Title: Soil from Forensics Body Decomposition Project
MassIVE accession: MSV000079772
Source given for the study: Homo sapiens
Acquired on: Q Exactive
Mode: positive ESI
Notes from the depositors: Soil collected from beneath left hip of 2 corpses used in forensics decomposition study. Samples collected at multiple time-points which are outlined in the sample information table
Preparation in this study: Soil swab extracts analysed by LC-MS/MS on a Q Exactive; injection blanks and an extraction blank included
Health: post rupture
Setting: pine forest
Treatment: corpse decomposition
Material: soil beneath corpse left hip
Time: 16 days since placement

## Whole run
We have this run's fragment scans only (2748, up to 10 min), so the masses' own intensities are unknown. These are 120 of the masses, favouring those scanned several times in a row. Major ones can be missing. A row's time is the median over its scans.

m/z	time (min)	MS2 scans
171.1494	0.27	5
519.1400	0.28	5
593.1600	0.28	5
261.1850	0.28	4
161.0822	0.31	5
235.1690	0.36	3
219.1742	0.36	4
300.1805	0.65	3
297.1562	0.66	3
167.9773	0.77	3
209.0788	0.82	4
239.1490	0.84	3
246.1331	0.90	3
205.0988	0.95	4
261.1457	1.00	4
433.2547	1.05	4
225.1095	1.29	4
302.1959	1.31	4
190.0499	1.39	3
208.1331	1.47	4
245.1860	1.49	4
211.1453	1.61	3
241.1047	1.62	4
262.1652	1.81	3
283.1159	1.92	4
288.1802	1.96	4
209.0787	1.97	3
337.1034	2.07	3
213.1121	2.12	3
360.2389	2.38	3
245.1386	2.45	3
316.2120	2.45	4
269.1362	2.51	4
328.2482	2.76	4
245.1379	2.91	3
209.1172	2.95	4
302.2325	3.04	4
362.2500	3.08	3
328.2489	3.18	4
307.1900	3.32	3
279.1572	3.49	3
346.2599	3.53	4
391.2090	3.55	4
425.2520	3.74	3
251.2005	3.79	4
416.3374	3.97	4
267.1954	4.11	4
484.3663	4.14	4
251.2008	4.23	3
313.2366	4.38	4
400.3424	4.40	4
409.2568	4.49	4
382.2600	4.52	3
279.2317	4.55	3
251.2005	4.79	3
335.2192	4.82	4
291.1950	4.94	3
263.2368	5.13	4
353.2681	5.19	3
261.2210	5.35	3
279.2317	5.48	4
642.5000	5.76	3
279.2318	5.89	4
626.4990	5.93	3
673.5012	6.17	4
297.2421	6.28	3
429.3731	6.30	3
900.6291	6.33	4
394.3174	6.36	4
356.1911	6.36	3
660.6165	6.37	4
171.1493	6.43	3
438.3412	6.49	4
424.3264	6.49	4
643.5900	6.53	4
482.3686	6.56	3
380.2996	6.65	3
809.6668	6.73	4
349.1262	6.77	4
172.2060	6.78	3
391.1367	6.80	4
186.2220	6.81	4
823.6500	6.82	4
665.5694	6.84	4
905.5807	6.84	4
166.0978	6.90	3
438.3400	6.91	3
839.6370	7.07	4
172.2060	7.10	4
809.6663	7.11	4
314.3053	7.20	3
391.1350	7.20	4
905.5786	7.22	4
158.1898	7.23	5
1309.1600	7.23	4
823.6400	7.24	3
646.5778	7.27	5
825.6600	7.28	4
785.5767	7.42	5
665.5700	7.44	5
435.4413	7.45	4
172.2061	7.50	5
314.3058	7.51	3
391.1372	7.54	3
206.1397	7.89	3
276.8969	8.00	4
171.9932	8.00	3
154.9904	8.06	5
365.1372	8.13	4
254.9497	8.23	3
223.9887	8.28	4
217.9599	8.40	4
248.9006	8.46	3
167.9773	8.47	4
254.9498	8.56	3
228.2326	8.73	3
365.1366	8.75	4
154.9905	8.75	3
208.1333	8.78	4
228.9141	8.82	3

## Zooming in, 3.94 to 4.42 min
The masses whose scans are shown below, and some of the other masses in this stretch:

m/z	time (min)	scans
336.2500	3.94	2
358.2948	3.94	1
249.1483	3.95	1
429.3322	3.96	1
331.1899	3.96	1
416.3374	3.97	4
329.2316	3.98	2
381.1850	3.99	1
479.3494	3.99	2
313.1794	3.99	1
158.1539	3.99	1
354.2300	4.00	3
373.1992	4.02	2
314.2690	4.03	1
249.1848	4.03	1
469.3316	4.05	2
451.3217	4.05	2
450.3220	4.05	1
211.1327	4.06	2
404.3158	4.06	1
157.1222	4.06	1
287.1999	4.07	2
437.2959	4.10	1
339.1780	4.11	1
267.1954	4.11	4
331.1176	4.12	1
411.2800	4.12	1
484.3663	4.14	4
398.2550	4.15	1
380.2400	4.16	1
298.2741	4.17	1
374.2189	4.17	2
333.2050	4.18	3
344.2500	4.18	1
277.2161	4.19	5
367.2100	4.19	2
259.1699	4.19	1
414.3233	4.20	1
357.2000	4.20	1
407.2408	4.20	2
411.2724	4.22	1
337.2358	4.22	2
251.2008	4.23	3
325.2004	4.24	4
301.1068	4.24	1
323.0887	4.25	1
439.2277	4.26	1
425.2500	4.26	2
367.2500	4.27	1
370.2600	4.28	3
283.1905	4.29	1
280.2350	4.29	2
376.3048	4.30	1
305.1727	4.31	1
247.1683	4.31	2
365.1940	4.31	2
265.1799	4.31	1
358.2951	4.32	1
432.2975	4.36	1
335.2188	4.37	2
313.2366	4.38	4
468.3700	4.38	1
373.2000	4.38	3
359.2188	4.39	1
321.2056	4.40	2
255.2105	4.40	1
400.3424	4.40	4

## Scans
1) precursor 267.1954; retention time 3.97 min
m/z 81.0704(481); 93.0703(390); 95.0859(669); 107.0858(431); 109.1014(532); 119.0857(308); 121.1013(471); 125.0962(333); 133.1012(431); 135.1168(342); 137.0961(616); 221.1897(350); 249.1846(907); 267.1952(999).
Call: Ion C16H27O3+, likely [M+H]+ of C16H26O3; structure open.
Chance of each structure for C16H26O3 [M+H]+:
- 9-(5-propylfuran-2-yl)nonanoic acid, CCCc1ccc(CCCCCCCCC(=O)O)o1, p=0.15
- 5-Butyl-2-furanoctanoic acid, CCCCc1ccc(CCCCCCCC(=O)O)o1, p=0.13
- something else, p=0.72
Fragment ions:
- 267.1952 C16H27O3+ precursor
- 249.1846 C16H25O2+ loss of H2O
- 221.1897 C15H25O+ loss of CH2O2
- 137.0961 C9H13O+ loss of C7H14O2
- 125.0962 C8H13O+ loss of C8H14O2
- 119.0857 C9H11+ loss of C7H16O3
- 109.1014 C8H13+ loss of C8H14O3
- 107.0858 C8H11+ loss of C8H16O3
- 95.0859 C7H11+ loss of C9H16O3
- 93.0703 C7H9+ loss of C9H18O3
- 81.0704 C6H9+ loss of C10H18O3

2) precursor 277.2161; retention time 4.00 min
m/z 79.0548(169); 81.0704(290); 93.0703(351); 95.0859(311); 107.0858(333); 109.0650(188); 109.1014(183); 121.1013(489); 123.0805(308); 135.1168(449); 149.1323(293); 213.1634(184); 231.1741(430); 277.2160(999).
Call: The ion is C18H29O2+.
Fragment ions:
- 277.2160 C18H29O2+ precursor
- 231.1741 C16H23O+ loss of C2H6O
- 213.1634 C16H21+
- 149.1323 C11H17+ loss of C7H12O2
- 123.0805 C8H11O+ loss of C10H18O
- 109.1014 C8H13+ loss of C10H16O2
- 109.0650 C7H9O+ loss of C11H20O
- 107.0858 C8H11+ loss of C10H18O2
- 95.0859 C7H11+ loss of C11H18O2
- 93.0703 C7H9+ loss of C11H20O2
- 81.0704 C6H9+ loss of C12H20O2
- 79.0548 C6H7+ loss of C12H22O2

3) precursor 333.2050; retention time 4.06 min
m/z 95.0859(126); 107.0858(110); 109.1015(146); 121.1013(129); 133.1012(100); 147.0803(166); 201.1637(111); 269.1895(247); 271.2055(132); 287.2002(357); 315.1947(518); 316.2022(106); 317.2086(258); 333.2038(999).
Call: Mass differences fit H2O to 315.1947, CH2O2 to 287.2002, CH2O2 + H2O to 269.1895, C5H8O4 to 201.1637. Low-mass fragments fit 109.1015 C8H13+, 107.0858 C8H11+, 95.0859 C7H11+.

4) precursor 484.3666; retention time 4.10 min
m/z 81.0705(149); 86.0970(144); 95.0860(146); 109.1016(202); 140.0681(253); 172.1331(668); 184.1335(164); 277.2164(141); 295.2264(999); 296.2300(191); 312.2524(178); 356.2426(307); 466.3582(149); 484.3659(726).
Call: Mass differences fit H2O to 466.3582. Low-mass fragments fit 172.1331 C9H18NO2+, 109.1016 C8H13+, 95.0860 C7H11+, 86.0970 C5H12N+, 81.0705 C6H9+.

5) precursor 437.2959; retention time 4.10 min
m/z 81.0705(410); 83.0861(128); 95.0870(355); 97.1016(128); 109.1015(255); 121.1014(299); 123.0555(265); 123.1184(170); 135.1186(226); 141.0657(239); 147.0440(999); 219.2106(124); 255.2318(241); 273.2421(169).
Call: Low-mass fragments fit 141.0657 C6H9N2O2+, 123.0555 C6H7N2O+, 109.1015 C8H13+, 97.1016 C7H13+, 83.0861 C6H11+, 81.0705 C6H9+.

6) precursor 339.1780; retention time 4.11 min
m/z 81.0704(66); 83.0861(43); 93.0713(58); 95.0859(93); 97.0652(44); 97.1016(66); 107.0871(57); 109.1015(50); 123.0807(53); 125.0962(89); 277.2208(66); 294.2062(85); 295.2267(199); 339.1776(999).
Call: Best ion formula, uncertain: C16H28NaO6+. Another ion of the same compound would help confirm this.

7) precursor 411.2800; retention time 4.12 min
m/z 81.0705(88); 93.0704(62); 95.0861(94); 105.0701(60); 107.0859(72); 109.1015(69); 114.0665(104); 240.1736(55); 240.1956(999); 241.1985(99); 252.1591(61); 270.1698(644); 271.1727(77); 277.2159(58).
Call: Low-mass fragments fit 114.0665 C4H8N3O+, 109.1015 C8H13+, 107.0859 C8H11+, 105.0701 C8H9+, 95.0861 C7H11+, 93.0704 C7H9+, 81.0705 C6H9+.

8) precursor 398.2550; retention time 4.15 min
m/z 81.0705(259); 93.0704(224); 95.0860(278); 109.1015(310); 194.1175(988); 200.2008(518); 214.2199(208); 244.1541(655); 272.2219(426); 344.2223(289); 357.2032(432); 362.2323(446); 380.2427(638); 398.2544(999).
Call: Best ion formula, uncertain: C21H36NO6+. A better scan would help confirm this.
Fragment ions:
- 398.2544 C21H36NO6+ precursor
- 380.2427 C21H34NO5+ loss of H2O
- 362.2323 C21H32NO4+ loss of 2 H2O
- 344.2223 C21H30NO3+ loss of 3 H2O
- 272.2219 C15H30NO3+ loss of C6H6O3
- 244.1541 C12H22NO4+ loss of C9H14O2
- 200.2008 C12H26NO+ loss of C9H10O5
- 194.1175 C11H16NO2+
- 109.1015 C8H13+
- 95.0860 C7H11+
- 93.0704 C7H9+
- 81.0705 C6H9+

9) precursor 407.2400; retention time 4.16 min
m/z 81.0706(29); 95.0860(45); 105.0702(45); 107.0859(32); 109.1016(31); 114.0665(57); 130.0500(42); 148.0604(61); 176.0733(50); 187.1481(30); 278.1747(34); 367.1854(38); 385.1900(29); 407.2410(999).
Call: Best ion formula, uncertain: C21H36NaO6+.

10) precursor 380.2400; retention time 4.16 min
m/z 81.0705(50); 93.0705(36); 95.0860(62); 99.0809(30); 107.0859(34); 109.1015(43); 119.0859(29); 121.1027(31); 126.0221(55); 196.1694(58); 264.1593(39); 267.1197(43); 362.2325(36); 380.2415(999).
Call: Low-mass fragments fit 119.0859 C9H11+, 109.1015 C8H13+, 107.0859 C8H11+, 99.0809 C6H11O+, 95.0860 C7H11+, 93.0705 C7H9+, 81.0705 C6H9+.

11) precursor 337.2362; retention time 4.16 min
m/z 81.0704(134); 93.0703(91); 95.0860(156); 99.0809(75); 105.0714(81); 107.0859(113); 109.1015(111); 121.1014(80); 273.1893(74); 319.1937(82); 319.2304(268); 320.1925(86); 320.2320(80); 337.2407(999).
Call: Low-mass fragments fit 109.1015 C8H13+, 107.0859 C8H11+, 99.0809 C6H11O+, 95.0860 C7H11+, 93.0703 C7H9+, 81.0704 C6H9+.

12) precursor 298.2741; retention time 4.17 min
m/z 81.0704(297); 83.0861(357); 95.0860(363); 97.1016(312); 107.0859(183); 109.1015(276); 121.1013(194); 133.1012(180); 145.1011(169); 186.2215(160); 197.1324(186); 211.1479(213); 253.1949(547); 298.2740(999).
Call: The ion is C18H36NO2+.
Fragment ions:
- 298.2740 C18H36NO2+ precursor
- 186.2215 C12H28N+ loss of C6H8O2
- 145.1011 C11H13+
- 109.1015 C8H13+ loss of C10H23NO2
- 107.0859 C8H11+
- 97.1016 C7H13+
- 95.0860 C7H11+
- 83.0861 C6H11+
- 81.0704 C6H9+

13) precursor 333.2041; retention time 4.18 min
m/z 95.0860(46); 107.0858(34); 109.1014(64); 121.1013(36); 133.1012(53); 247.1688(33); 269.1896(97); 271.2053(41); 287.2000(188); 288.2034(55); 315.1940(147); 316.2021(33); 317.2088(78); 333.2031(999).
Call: Mass differences fit H2O to 315.1940, CH2O2 to 287.2000, CH2O2 + H2O to 269.1896. Low-mass fragments fit 109.1014 C8H13+, 107.0858 C8H11+, 95.0860 C7H11+.

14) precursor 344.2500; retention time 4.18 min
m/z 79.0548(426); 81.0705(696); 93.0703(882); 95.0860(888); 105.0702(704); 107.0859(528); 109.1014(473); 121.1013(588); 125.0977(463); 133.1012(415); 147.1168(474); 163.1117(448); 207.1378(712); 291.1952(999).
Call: Low-mass fragments fit 109.1014 C8H13+, 107.0859 C8H11+, 105.0702 C8H9+, 95.0860 C7H11+, 93.0703 C7H9+, 81.0705 C6H9+, 79.0548 C6H7+.

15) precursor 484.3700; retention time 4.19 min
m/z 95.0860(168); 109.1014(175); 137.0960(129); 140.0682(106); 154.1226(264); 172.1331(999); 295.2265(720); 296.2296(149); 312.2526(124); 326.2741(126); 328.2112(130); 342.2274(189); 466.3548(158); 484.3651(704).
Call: Low-mass fragments fit 172.1331 C9H18NO2+, 154.1226 C9H16NO+, 137.0960 C9H13O+, 109.1014 C8H13+, 95.0860 C7H11+.

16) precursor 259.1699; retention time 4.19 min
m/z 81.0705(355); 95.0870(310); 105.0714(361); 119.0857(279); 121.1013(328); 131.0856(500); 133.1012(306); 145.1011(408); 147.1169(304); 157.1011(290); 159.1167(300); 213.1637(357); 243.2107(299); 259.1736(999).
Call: Low-mass fragments fit 159.1167 C12H15+, 157.1011 C12H13+, 147.1169 C11H15+, 145.1011 C11H13+, 131.0856 C10H11+, 119.0857 C9H11+, 81.0705 C6H9+.

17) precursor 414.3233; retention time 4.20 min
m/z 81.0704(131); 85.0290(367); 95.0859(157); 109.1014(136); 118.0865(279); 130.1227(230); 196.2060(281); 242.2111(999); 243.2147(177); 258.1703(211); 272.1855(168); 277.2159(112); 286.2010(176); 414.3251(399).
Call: Low-mass fragments fit 130.1227 C7H16NO+, 118.0865 C5H12NO2+, 109.1014 C8H13+, 95.0859 C7H11+, 85.0290 C4H5O2+, 81.0704 C6H9+.

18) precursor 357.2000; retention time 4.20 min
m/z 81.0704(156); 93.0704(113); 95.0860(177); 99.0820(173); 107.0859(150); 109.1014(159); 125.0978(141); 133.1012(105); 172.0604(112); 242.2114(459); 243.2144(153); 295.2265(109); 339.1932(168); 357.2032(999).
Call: Low-mass fragments fit 109.1014 C8H13+, 107.0859 C8H11+, 95.0860 C7H11+, 93.0704 C7H9+, 81.0704 C6H9+.

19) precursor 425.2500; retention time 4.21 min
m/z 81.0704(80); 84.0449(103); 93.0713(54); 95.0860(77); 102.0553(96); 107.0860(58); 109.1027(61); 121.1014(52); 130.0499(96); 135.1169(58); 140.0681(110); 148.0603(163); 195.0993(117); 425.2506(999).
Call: Low-mass fragments fit 130.0499 C5H8NO3+, 107.0860 C8H11+, 102.0553 C4H8NO2+, 95.0860 C7H11+, 84.0449 C4H6NO+, 81.0704 C6H9+. Commonly read as 84.0449 (glutamate or glutamine fragment), though other structures fit.

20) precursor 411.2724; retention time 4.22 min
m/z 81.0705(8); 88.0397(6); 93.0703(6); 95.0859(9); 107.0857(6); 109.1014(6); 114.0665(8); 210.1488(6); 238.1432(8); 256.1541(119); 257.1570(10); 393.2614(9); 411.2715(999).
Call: Low-mass fragments fit 114.0665 C4H8N3O+, 109.1014 C8H13+, 107.0857 C8H11+, 95.0859 C7H11+, 93.0703 C7H9+, 88.0397 C3H6NO2+, 81.0705 C6H9+.

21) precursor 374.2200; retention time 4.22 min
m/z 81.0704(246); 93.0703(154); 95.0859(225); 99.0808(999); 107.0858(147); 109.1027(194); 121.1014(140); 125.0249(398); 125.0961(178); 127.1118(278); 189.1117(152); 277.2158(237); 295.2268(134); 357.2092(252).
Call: Low-mass fragments fit 127.1118 C8H15O+, 125.0961 C8H13O+, 107.0858 C8H11+, 99.0808 C6H11O+, 95.0859 C7H11+, 93.0703 C7H9+, 81.0704 C6H9+.

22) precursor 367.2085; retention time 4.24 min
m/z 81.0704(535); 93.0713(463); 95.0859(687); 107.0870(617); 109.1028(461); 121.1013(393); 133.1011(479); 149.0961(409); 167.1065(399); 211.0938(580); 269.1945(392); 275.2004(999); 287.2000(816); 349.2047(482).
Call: Low-mass fragments fit 149.0961 C10H13O+, 95.0859 C7H11+, 81.0704 C6H9+.

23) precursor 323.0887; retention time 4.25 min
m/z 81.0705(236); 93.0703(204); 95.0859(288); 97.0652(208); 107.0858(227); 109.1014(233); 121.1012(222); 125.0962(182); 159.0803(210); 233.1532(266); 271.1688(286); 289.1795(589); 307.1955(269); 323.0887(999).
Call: The ion is C17H16NaO5+. Another ion of the same compound would help confirm this.

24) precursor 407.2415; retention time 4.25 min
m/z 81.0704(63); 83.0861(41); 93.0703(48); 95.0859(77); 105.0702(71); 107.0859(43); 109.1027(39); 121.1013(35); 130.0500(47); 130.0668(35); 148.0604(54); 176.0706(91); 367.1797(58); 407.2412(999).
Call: Best ion formula, uncertain: C21H36NaO6+.

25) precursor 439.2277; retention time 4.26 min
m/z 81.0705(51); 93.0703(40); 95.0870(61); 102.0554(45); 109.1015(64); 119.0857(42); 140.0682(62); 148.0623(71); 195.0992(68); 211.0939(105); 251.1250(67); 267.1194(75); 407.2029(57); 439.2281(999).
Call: Mass differences fit CH4O to 407.2029. Low-mass fragments fit 148.0623 C6H6N5+, 119.0857 C9H11+, 109.1015 C8H13+, 102.0554 C4H8NO2+, 93.0703 C7H9+, 81.0705 C6H9+.

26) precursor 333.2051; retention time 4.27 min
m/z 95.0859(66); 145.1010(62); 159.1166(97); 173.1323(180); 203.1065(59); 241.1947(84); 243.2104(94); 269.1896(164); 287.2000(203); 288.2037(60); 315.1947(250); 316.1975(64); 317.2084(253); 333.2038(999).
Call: Mass differences fit H2O to 315.1947, CH2O2 to 287.2000, CH2O2 + H2O to 269.1896. Low-mass fragments fit 173.1323 C13H17+, 159.1166 C12H15+, 145.1010 C11H13+, 95.0859 C7H11+.

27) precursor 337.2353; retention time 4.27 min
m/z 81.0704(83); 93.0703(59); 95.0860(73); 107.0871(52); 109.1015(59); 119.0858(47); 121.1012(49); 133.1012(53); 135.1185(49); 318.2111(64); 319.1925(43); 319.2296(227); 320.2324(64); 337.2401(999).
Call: Low-mass fragments fit 119.0858 C9H11+, 109.1015 C8H13+, 95.0860 C7H11+, 93.0703 C7H9+, 81.0704 C6H9+.

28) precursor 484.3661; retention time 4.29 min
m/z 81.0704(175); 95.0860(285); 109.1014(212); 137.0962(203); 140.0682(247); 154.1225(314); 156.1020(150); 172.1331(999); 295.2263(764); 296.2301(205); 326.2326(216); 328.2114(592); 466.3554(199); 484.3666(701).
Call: Mass differences fit H2O to 466.3554. Low-mass fragments fit 172.1331 C9H18NO2+, 156.1020 C8H14NO2+, 154.1225 C9H16NO+, 137.0962 C9H13O+, 109.1014 C8H13+, 95.0860 C7H11+, 81.0704 C6H9+.

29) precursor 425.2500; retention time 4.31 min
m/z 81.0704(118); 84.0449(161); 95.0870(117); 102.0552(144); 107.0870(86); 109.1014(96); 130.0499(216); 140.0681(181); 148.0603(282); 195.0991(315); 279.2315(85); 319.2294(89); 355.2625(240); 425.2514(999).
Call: Low-mass fragments fit 130.0499 C5H8NO3+, 109.1014 C8H13+, 102.0552 C4H8NO2+, 84.0449 C4H6NO+, 81.0704 C6H9+. Commonly read as 84.0449 (glutamate or glutamine fragment), though other structures fit.

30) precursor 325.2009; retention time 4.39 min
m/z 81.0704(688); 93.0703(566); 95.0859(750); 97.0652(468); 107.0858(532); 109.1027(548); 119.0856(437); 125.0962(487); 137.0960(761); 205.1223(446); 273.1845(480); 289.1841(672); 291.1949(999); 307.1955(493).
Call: The ion is C18H29O5+.
Fragment ions:
- 205.1223 C13H17O2+ loss of C5H12O3
- 137.0960 C9H13O+ loss of C9H16O4
- 125.0962 C8H13O+
- 119.0856 C9H11+
- 107.0858 C8H11+
- 97.0652 C6H9O+
- 95.0859 C7H11+
- 93.0703 C7H9+
- 81.0704 C6H9+

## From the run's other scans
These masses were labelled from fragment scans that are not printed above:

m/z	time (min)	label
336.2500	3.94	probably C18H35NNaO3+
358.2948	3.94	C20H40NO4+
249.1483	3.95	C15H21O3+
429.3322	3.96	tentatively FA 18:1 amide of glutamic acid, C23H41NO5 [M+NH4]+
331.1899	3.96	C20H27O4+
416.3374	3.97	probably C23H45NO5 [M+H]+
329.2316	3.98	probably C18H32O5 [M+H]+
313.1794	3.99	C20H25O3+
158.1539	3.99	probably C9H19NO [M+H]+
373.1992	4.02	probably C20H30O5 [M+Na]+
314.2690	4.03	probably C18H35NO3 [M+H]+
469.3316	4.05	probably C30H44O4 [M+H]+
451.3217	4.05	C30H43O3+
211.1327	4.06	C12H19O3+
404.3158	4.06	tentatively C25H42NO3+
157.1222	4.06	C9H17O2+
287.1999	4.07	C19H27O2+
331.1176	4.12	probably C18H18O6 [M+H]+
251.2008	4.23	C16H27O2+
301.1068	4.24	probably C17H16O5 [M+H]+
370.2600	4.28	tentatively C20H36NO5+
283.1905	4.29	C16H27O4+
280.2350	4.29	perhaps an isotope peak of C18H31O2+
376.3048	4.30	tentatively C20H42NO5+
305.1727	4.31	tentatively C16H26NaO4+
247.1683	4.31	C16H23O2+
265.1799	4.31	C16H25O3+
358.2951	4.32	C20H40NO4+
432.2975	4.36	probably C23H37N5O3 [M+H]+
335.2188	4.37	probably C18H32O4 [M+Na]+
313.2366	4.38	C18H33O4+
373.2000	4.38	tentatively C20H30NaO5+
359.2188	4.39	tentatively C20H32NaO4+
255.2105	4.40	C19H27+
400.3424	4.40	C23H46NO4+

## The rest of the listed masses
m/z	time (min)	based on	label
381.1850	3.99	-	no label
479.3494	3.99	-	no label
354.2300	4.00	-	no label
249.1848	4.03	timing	probably [M+H-H2O]+ of the molecule that gives 267.1954 (C16H26O3)
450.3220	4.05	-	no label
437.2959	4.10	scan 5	no label
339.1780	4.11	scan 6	tentatively C16H28NaO6+
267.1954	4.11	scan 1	probably C16H26O3 [M+H]+
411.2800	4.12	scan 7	no label
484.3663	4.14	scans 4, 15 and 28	no label
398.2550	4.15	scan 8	tentatively C21H36NO6+
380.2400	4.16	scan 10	no label
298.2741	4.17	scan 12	C18H36NO2+
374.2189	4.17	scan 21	no label
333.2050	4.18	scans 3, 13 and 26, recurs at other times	no label (perhaps background, or a peak's tail)
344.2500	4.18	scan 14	no label
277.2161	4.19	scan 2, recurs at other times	C18H29O2+ (perhaps background, or a peak's tail)
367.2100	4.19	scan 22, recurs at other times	no label (perhaps background, or a peak's tail)
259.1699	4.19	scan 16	no label
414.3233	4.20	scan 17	no label
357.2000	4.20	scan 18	no label
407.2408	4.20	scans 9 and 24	tentatively C21H36NaO6+
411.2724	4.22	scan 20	no label
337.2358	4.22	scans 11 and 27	no label
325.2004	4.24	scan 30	C18H29O5+
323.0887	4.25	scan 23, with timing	probably [M+Na]+ of the molecule that gives 301.1068 (C17H16O5)
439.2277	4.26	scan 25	no label
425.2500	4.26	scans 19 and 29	no label
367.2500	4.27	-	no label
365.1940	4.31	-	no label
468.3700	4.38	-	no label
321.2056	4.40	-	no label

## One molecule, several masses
- At 4.11 min, 2 masses probably come from one molecule, C16H26O3: 267.1954 [M+H]+ and 249.1848 [M+H-H2O]+.
- At 4.24 min, 2 masses probably come from one molecule, C17H16O5: 301.1068 [M+H]+ and 323.0887 [M+Na]+.